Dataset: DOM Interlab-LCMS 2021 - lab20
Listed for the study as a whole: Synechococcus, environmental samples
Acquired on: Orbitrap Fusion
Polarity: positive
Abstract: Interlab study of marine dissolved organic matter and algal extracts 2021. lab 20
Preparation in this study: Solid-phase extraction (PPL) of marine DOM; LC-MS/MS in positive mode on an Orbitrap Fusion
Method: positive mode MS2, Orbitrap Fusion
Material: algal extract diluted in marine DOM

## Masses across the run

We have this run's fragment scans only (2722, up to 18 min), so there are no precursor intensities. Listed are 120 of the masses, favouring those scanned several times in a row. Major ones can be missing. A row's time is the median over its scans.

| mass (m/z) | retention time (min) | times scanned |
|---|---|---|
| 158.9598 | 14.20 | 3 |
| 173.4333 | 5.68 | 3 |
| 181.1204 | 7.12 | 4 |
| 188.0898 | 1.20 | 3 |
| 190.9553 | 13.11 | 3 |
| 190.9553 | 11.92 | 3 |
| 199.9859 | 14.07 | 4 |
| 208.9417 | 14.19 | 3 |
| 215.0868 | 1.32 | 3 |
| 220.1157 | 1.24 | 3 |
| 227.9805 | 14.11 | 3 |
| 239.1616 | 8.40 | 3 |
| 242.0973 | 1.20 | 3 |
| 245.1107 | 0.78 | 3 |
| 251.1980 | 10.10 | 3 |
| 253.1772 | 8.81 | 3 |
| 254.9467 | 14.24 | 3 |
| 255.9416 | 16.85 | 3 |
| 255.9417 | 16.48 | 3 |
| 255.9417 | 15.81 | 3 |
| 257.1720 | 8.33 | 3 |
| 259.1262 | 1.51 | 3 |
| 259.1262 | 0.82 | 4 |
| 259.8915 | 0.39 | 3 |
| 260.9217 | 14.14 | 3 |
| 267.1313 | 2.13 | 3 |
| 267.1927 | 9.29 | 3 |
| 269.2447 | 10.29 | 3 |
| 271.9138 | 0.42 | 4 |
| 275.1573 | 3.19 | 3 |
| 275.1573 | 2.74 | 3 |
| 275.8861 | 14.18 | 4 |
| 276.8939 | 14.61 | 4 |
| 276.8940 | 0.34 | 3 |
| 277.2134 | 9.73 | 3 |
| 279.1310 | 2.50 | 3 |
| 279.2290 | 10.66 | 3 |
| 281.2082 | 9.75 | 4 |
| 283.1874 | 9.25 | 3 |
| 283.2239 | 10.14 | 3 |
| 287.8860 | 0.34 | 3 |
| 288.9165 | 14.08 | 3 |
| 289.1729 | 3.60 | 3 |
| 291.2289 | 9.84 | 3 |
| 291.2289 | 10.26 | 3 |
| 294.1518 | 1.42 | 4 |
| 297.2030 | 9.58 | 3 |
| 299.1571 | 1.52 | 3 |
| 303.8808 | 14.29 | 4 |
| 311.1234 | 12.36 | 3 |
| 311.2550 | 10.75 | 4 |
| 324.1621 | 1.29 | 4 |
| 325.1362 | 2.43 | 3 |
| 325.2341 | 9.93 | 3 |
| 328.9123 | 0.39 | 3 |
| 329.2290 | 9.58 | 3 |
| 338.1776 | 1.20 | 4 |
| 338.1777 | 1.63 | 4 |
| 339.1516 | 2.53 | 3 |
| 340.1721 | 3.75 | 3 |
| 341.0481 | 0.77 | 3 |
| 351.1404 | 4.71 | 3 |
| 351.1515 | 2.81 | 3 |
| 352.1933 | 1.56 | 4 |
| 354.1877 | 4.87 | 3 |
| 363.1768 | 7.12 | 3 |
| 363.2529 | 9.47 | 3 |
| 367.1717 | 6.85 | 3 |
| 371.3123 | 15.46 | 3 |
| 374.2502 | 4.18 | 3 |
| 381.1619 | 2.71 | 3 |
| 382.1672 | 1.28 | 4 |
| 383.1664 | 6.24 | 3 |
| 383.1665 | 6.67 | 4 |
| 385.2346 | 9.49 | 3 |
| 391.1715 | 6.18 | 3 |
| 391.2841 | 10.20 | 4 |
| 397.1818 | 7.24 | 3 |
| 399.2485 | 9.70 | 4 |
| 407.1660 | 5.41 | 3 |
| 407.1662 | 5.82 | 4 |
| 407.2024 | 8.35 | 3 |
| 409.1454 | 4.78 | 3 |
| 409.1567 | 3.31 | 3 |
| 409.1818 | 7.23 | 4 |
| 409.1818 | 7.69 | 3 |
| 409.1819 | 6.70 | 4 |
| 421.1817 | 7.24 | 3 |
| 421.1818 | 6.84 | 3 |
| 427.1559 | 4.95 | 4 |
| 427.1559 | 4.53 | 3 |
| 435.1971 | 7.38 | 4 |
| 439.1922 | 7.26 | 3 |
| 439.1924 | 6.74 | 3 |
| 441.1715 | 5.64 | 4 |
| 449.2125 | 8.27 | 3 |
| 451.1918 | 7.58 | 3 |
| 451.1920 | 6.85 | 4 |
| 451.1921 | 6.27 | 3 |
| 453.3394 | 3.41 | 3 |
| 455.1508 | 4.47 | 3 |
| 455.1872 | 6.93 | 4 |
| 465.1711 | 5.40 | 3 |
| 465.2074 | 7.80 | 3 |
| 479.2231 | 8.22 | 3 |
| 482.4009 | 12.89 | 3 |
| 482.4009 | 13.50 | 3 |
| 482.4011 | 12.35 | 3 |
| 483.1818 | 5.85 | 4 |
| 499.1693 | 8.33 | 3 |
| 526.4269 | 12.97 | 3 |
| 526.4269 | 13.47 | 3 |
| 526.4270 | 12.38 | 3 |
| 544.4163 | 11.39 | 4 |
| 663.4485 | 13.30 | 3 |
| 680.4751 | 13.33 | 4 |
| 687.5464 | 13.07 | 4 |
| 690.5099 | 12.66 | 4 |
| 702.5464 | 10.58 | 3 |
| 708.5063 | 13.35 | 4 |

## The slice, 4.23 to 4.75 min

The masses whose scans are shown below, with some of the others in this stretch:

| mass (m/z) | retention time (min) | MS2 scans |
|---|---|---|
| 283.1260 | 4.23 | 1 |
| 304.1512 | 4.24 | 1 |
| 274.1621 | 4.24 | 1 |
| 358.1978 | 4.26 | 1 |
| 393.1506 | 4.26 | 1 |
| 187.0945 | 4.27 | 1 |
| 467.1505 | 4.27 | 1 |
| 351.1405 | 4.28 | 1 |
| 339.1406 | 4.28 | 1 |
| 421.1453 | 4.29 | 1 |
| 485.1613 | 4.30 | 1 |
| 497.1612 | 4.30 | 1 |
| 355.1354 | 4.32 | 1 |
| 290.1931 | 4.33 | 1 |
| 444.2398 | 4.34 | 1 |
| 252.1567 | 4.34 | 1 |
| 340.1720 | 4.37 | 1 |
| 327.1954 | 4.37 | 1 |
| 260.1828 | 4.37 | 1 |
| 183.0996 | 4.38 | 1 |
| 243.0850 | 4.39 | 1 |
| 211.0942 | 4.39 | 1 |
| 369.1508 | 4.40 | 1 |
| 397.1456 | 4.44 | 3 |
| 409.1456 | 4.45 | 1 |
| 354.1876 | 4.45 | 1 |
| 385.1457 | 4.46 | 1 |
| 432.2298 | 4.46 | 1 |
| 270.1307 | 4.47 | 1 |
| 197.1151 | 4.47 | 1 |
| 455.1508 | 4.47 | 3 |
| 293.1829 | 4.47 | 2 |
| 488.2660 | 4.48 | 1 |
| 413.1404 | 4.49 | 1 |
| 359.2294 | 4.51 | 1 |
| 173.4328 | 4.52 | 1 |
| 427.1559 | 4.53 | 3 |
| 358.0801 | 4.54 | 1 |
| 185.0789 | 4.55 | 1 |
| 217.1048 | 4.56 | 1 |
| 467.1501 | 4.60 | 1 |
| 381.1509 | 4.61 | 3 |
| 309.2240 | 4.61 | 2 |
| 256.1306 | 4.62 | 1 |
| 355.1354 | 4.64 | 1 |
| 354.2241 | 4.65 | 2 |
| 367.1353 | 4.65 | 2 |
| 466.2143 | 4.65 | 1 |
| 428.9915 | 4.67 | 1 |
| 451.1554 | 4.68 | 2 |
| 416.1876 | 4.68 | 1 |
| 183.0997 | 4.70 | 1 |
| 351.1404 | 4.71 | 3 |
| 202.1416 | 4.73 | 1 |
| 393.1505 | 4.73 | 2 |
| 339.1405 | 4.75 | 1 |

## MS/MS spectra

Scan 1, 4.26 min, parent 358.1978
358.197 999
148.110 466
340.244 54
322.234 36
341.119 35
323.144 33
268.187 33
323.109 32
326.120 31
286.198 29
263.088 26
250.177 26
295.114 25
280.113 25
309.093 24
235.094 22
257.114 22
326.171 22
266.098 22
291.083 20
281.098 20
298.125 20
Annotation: Best ion formula, uncertain: C21H28NO4+.
Fragment ions: 148.110: C10H14N+; 235.094: C13H15O4+; 250.177: C15H24NO2+; 257.114: C16H17O3+; 326.171: C20H24NO3+ (CH4O lost); 358.197: precursor

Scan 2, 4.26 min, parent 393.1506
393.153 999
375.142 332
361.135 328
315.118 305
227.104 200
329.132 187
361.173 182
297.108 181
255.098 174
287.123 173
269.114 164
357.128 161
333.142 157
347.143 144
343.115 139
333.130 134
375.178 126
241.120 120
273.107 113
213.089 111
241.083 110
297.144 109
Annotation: Neutral losses: 2 H2O to 357.128, C2H4O2 to 333.130, C6H12O6 to 213.089. No confident formula. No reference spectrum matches.

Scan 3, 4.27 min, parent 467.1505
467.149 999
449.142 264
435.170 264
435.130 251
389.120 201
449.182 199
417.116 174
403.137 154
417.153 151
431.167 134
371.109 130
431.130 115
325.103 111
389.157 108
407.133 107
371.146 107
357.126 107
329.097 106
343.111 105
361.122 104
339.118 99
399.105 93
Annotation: Best ion formula, uncertain: C22H27O11+. Another ion of the same compound would help confirm this.

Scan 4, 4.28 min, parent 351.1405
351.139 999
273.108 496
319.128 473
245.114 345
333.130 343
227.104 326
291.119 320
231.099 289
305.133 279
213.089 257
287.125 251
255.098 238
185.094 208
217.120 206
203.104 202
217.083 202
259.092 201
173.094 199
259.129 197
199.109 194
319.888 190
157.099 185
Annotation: Ion C18H23O7+, likely [M+H]+ of C18H22O7; structure open.
Fragment ions: 157.099: C12H13+; 173.094: C12H13O+; 185.094: C13H13O+; 199.109: C14H15O+; 203.104: C13H15O2+; 213.089: C14H13O2+; 217.083: C13H13O3+; 217.120: C14H17O2+; 227.104: C15H15O2+; 231.099: C14H15O3+; 245.114: C15H17O3+; 255.098: C16H15O3+; 259.129: C16H19O3+ (C2H4O4 lost); 273.108: C16H17O4+ (C2H6O3 lost); 287.125: C17H19O4+ (CH2O2 + H2O lost); 291.119: C16H19O5+ (C2H4O2 lost); 333.130: C18H21O6+ (H2O lost); 351.139: precursor

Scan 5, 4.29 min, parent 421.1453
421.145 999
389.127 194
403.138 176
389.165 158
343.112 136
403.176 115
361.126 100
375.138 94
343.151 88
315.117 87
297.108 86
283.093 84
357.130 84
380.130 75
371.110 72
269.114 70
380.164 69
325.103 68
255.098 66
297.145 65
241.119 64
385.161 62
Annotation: Best ion formula, uncertain: C21H25O9+.

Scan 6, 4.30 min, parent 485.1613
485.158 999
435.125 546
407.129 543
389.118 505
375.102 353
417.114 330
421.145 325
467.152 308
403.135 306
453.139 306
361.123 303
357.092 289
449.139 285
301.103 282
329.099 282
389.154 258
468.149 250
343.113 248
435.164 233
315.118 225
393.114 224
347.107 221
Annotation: Best ion formula, uncertain: C22H29O12+.
Fragment ions: 301.103: C17H17O5+; 343.113: C19H19O6+; 357.092: C19H17O7+; 361.123: C19H21O7+; 389.118: C20H21O8+; 389.154: C21H25O7+ (CH4O5 lost); 393.114: C19H21O9+ (C3H8O3 lost); 403.135: C21H23O8+; 407.129: C20H23O9+ (C2H6O3 lost); 417.114: C21H21O9+; 421.145: C21H25O9+ (CH2O2 + H2O lost); 449.139: C22H25O10+ (2 H2O lost); 485.158: precursor
Ranked candidates for C22H28O12 [M+H]+: COC(=O)C12OCC34C(CC(C(C)=O)C(C)(CC(=O)O)C3C(O)C1O)OC(=O)C(OC(C)=O)C24 (0.24); not listed (0.76)

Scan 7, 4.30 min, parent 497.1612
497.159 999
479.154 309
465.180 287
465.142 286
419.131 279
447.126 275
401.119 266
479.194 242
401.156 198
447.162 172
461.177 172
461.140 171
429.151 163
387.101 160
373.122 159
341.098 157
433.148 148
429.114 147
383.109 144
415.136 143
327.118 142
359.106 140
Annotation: Best ion formula, uncertain: C23H29O12+.

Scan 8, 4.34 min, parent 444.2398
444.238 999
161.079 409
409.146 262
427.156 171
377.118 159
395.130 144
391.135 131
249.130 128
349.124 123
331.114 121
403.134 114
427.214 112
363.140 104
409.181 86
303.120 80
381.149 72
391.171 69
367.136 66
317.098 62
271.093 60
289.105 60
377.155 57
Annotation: Neutral losses: NH3 to 427.214. Fragments with one fitting formula: 161.079 C7H13O4+. No confident formula. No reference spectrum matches.

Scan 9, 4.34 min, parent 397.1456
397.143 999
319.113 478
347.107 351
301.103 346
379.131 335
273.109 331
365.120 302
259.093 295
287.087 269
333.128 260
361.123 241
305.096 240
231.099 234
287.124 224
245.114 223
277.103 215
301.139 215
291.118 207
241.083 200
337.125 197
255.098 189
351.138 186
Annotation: Ion C19H25O9+, likely [M+H]+ of C19H24O9; structure open.
Fragment ions: 231.099: C14H15O3+; 245.114: C15H17O3+; 255.098: C16H15O3+; 259.093: C15H15O4+; 273.109: C16H17O4+; 277.103: C15H17O5+; 287.087: C16H15O5+; 287.124: C17H19O4+; 301.103: C17H17O5+; 301.139: C18H21O4+ (CH4O5 lost); 337.125: C17H21O7+ (C2H4O2 lost); 361.123: C19H21O7+ (2 H2O lost); 365.120: C18H21O8+ (CH4O lost); 397.143: precursor

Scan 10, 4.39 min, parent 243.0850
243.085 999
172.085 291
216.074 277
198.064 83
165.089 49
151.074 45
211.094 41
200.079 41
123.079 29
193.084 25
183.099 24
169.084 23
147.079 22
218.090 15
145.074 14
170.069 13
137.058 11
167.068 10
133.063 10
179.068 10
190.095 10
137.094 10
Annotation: [M+H]+ of C12H10N4O2; probably lumichrome, Cc1cc2nc3[nH]c(=O)[nH]c(=O)c3nc2cc1C or a near isomer.
Fragment ions: 145.074: C9H9N2+ (C3H2N2O2 lost); 147.079: C10H11O+ (C2N4O lost); 170.069: C10H8N3+ (C2H3NO2 lost); 172.085: C10H10N3+ (C2HNO2 lost); 198.064: C11H8N3O+ (CH3NO lost); 200.079: C11H10N3O+ (HNCO lost); 216.074: C11H10N3O2+ (HCN lost); 243.085: precursor

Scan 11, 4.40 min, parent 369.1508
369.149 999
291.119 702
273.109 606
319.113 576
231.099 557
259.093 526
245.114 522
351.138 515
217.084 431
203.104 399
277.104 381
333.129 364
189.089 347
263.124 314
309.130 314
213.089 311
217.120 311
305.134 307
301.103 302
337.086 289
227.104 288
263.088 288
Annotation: Ion C18H25O8+, likely [M+H]+ of C18H24O8; structure open.
Fragment ions: 189.089: C12H13O2+; 203.104: C13H15O2+; 217.084: C13H13O3+; 217.120: C14H17O2+; 227.104: C15H15O2+; 231.099: C14H15O3+; 245.114: C15H17O3+; 259.093: C15H15O4+; 263.088: C14H15O5+; 263.124: C15H19O4+; 273.109: C16H17O4+; 277.104: C15H17O5+ (C3H8O3 lost); 291.119: C16H19O5+ (C2H6O3 lost); 301.103: C17H17O5+; 309.130: C16H21O6+ (C2H4O2 lost); 319.113: C17H19O6+; 333.129: C18H21O6+ (2 H2O lost); 369.149: precursor

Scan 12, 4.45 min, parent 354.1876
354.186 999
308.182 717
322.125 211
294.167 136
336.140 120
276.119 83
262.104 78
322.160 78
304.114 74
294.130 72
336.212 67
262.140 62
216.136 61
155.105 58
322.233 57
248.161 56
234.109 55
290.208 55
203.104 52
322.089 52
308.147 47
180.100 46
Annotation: Ion C18H28NO6+, likely [M+H]+ of C18H27NO6; structure open.
Fragment ions: 155.105: C9H15O2+; 180.100: C10H14NO2+; 203.104: C13H15O2+; 216.136: C14H18NO+; 234.109: C13H16NO3+; 248.161: C15H22NO2+; 262.140: C15H20NO3+ (C3H8O3 lost); 276.119: C15H18NO4+; 294.130: C15H20NO5+ (C3H8O lost); 294.167: C16H24NO4+ (C2H4O2 lost); 308.182: C17H26NO4+ (CH2O2 lost); 354.186: precursor

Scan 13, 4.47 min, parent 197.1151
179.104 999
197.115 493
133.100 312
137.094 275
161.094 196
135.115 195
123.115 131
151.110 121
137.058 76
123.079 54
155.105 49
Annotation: Likely Loliolide, CC1(C)CC(O)CC2(C)OC(=O)C=C12 (C11H16O3, [M+H]+).
Fragment ions: 123.079: C8H11O+ (C3H6O2 lost); 123.115: C9H15+ (C2H2O3 lost); 133.100: C10H13+ (CH2O2 + H2O lost); 135.115: C10H15+ (CH2O3 lost); 137.058: C8H9O2+ (C3H8O lost); 137.094: C9H13O+ (C2H4O2 lost); 151.110: C10H15O+ (CH2O2 lost); 155.105: C9H15O2+ (C2H2O lost); 161.094: C11H13O+ (2 H2O lost); 179.104: C11H15O2+ (H2O lost); 197.115: precursor
Ranked candidates for C11H16O3 [M+H]+: Loliolide, CC1(C)CC(O)CC2(C)OC(=O)C=C12 (0.84); not listed (0.16)

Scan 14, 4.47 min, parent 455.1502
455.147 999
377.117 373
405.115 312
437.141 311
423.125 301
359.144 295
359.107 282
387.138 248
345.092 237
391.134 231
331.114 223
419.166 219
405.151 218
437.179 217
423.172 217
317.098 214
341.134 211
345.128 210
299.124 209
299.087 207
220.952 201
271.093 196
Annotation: Ion C21H27O11+, likely [M+H]+ of C21H26O11; structure open.
Fragment ions: 271.093: C16H15O4+; 299.124: C18H19O4+; 317.098: C17H17O6+; 331.114: C18H19O6+; 341.134: C20H21O5+; 345.092: C18H17O7+; 345.128: C19H21O6+; 359.144: C20H23O6+ (CH4O5 lost); 391.134: C20H23O8+ (CH2O2 + H2O lost); 405.115: C20H21O9+; 455.147: precursor

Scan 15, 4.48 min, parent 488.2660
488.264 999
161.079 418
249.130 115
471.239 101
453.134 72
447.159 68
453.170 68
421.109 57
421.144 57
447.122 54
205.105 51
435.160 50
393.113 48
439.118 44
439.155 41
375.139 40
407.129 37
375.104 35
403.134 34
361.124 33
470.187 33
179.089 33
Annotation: Neutral losses: NH3 to 471.239. Fragments with one fitting formula: 161.079 C7H13O4+. Tentative formulas, best first: C20H42NO12+ 0.20. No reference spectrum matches.

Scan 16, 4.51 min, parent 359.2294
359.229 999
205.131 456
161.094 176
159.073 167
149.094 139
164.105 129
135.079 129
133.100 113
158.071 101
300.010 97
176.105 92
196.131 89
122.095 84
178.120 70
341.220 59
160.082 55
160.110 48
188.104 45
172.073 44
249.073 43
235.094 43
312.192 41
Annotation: Best ion formula, uncertain: C21H31N2O3+.
Fragment ions: 122.095: C8H12N+; 133.100: C10H13+; 135.079: C9H11O+; 149.094: C10H13O+; 158.071: C11H10O+•; 160.110: C11H14N+; 161.094: C11H13O+; 164.105: C10H14NO+; 172.073: C11H10NO+; 176.105: C11H14NO+; 178.120: C11H16NO+; 188.104: C12H14NO+; 196.131: C11H18NO2+; 205.131: C12H17N2O+; 312.192: C20H26NO2+ (CH5NO lost); 359.229: precursor

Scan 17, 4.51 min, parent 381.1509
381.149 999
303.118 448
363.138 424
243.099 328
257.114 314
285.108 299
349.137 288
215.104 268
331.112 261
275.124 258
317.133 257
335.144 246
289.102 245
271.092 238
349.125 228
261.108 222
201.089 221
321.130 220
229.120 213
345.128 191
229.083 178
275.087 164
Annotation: Ion C19H25O8+, likely [M+H]+ of C19H24O8; structure open.
Fragment ions: 201.089: C13H13O2+; 215.104: C14H15O2+; 229.083: C14H13O3+; 229.120: C15H17O2+; 243.099: C15H15O3+; 257.114: C16H17O3+; 261.108: C15H17O4+; 271.092: C16H15O4+; 275.087: C15H15O5+; 275.124: C16H19O4+; 285.108: C17H17O4+; 303.118: C17H19O5+ (C2H6O3 lost); 321.130: C17H21O6+ (C2H4O2 lost); 335.144: C18H23O6+ (CH2O2 lost); 349.125: C18H21O7+ (CH4O lost); 381.149: precursor

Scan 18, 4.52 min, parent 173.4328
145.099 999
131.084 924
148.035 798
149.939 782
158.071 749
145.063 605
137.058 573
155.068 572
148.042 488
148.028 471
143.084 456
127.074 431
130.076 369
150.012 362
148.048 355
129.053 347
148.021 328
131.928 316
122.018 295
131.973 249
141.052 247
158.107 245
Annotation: No confident formula. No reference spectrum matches.

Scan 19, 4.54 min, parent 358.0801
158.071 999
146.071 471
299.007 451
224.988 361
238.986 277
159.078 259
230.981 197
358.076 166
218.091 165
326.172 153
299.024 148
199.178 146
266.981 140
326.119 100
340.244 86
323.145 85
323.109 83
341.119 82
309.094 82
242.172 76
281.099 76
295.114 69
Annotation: Probably not a sample metabolite as such: calcium adduct ion, CaC10H24NO8S+.

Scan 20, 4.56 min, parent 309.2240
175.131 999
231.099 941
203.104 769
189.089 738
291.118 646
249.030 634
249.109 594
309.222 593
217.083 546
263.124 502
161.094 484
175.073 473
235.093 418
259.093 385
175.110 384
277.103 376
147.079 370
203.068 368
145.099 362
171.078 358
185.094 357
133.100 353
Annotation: Ion formula C15H33O6+; adduct and structure open. A better scan would help confirm this. Much of the strong signal is not assigned to this ion.

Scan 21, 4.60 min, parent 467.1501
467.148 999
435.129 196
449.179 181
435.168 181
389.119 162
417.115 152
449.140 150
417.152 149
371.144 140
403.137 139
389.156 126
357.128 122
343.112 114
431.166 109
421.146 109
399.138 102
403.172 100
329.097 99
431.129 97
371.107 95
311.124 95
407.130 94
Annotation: Ion C22H27O11+, likely [M+H]+ of C22H26O11; structure open.

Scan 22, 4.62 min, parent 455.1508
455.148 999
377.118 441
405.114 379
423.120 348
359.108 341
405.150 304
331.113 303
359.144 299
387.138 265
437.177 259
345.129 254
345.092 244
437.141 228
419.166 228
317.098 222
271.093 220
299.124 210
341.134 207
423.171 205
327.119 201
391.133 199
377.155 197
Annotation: Ion C21H27O11+, likely [M+H]+ of C21H26O11; structure open.
Fragment ions: 271.093: C16H15O4+; 299.124: C18H19O4+; 317.098: C17H17O6+; 327.119: C19H19O5+; 331.113: C18H19O6+; 341.134: C20H21O5+; 345.092: C18H17O7+; 345.129: C19H21O6+; 359.108: C19H19O7+; 359.144: C20H23O6+ (CH4O5 lost); 377.118: C19H21O8+ (C2H6O3 lost); 377.155: C20H25O7+ (CH2O4 lost); 391.133: C20H23O8+ (CH2O2 + H2O lost); 405.114: C20H21O9+; 455.148: precursor

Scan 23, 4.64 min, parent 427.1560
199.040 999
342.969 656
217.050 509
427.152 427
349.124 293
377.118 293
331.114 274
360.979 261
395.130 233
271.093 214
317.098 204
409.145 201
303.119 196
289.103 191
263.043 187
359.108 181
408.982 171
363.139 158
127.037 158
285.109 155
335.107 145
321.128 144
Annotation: Best ion formula, uncertain: C20H27O10+.

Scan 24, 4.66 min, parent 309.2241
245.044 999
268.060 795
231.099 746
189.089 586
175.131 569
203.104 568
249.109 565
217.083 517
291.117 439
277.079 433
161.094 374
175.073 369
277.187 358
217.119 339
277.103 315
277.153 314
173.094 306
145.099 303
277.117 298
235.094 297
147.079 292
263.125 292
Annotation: Ion formula C15H33O6+; adduct and structure open. A better scan would help confirm this. Much of the strong signal is not assigned to this ion.

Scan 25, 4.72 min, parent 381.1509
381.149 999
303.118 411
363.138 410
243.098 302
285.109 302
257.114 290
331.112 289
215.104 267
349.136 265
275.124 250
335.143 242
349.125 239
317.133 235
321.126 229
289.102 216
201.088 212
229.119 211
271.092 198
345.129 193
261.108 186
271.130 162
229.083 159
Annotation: Ion C19H25O8+, likely [M+H]+ of C19H24O8; structure open.
Fragment ions: 201.088: C13H13O2+; 215.104: C14H15O2+; 229.083: C14H13O3+; 229.119: C15H17O2+; 243.098: C15H15O3+; 257.114: C16H17O3+; 261.108: C15H17O4+; 271.130: C17H19O3+; 275.124: C16H19O4+; 285.109: C17H17O4+; 303.118: C17H19O5+ (C2H6O3 lost); 345.129: C19H21O6+ (2 H2O lost); 349.125: C18H21O7+ (CH4O lost); 381.149: precursor

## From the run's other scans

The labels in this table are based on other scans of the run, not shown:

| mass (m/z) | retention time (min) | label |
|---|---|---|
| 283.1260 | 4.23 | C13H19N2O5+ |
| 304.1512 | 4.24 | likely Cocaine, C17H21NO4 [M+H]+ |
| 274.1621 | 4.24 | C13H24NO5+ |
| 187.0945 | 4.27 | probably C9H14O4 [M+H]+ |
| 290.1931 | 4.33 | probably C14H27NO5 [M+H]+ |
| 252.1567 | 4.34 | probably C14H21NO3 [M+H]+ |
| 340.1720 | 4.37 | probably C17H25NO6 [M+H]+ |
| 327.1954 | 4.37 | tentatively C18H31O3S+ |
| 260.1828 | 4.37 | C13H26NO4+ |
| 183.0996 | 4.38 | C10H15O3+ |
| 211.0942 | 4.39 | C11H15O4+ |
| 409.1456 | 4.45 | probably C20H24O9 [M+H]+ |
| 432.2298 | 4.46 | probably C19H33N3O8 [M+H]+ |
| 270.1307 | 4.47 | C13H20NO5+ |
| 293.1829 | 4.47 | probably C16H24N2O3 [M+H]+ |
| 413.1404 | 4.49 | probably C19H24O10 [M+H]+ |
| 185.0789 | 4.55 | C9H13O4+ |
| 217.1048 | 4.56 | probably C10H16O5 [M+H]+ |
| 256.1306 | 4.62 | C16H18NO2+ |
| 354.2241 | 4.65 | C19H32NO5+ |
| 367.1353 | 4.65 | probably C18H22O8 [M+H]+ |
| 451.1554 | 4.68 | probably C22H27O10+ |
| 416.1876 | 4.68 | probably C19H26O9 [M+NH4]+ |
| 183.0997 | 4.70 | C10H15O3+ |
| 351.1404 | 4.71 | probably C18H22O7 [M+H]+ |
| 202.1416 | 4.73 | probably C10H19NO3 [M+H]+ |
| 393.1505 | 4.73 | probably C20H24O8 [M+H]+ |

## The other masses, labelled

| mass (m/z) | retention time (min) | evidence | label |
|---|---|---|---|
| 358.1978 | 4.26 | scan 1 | tentatively C21H28NO4+ |
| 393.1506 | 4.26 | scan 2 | unlabelled |
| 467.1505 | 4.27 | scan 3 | tentatively C22H27O11+ |
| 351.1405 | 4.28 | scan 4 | probably C18H22O7 [M+H]+ |
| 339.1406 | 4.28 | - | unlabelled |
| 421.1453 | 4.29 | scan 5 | tentatively C21H25O9+ |
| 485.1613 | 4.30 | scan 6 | tentatively C22H29O12+ |
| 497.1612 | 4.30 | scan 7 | tentatively C23H29O12+ |
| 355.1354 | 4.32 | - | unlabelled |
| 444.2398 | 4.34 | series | likely an ethoxylated polymer, one of a series with steps of C2H4O |
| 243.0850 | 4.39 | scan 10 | likely lumichrome or an isomer, C12H10N4O2 [M+H]+ |
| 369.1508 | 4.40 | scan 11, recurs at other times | probably C18H24O8 [M+H]+ (perhaps background, or a peak's tail) |
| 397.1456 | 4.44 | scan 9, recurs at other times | probably C19H24O9 [M+H]+ (perhaps background, or a peak's tail) |
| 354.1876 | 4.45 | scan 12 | probably C18H27NO6 [M+H]+ |
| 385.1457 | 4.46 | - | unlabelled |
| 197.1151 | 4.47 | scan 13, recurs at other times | likely Loliolide, C11H16O3 [M+H]+ (perhaps background, or a peak's tail) |
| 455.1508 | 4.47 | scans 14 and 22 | probably C21H26O11 [M+H]+ |
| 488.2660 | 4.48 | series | likely an ethoxylated polymer, one of a series with steps of C2H4O |
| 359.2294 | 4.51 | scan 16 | tentatively C21H31N2O3+ |
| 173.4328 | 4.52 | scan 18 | unlabelled |
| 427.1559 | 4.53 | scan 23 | tentatively C20H27O10+ |
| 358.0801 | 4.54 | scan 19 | probably a calcium adduct ion |
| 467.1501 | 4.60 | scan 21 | probably C22H26O11 [M+H]+ |
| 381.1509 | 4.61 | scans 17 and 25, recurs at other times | probably C19H24O8 [M+H]+ (perhaps background, or a peak's tail) |
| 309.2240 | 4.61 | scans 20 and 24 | probably C15H33O6+ (the spectrum may be mixed) |
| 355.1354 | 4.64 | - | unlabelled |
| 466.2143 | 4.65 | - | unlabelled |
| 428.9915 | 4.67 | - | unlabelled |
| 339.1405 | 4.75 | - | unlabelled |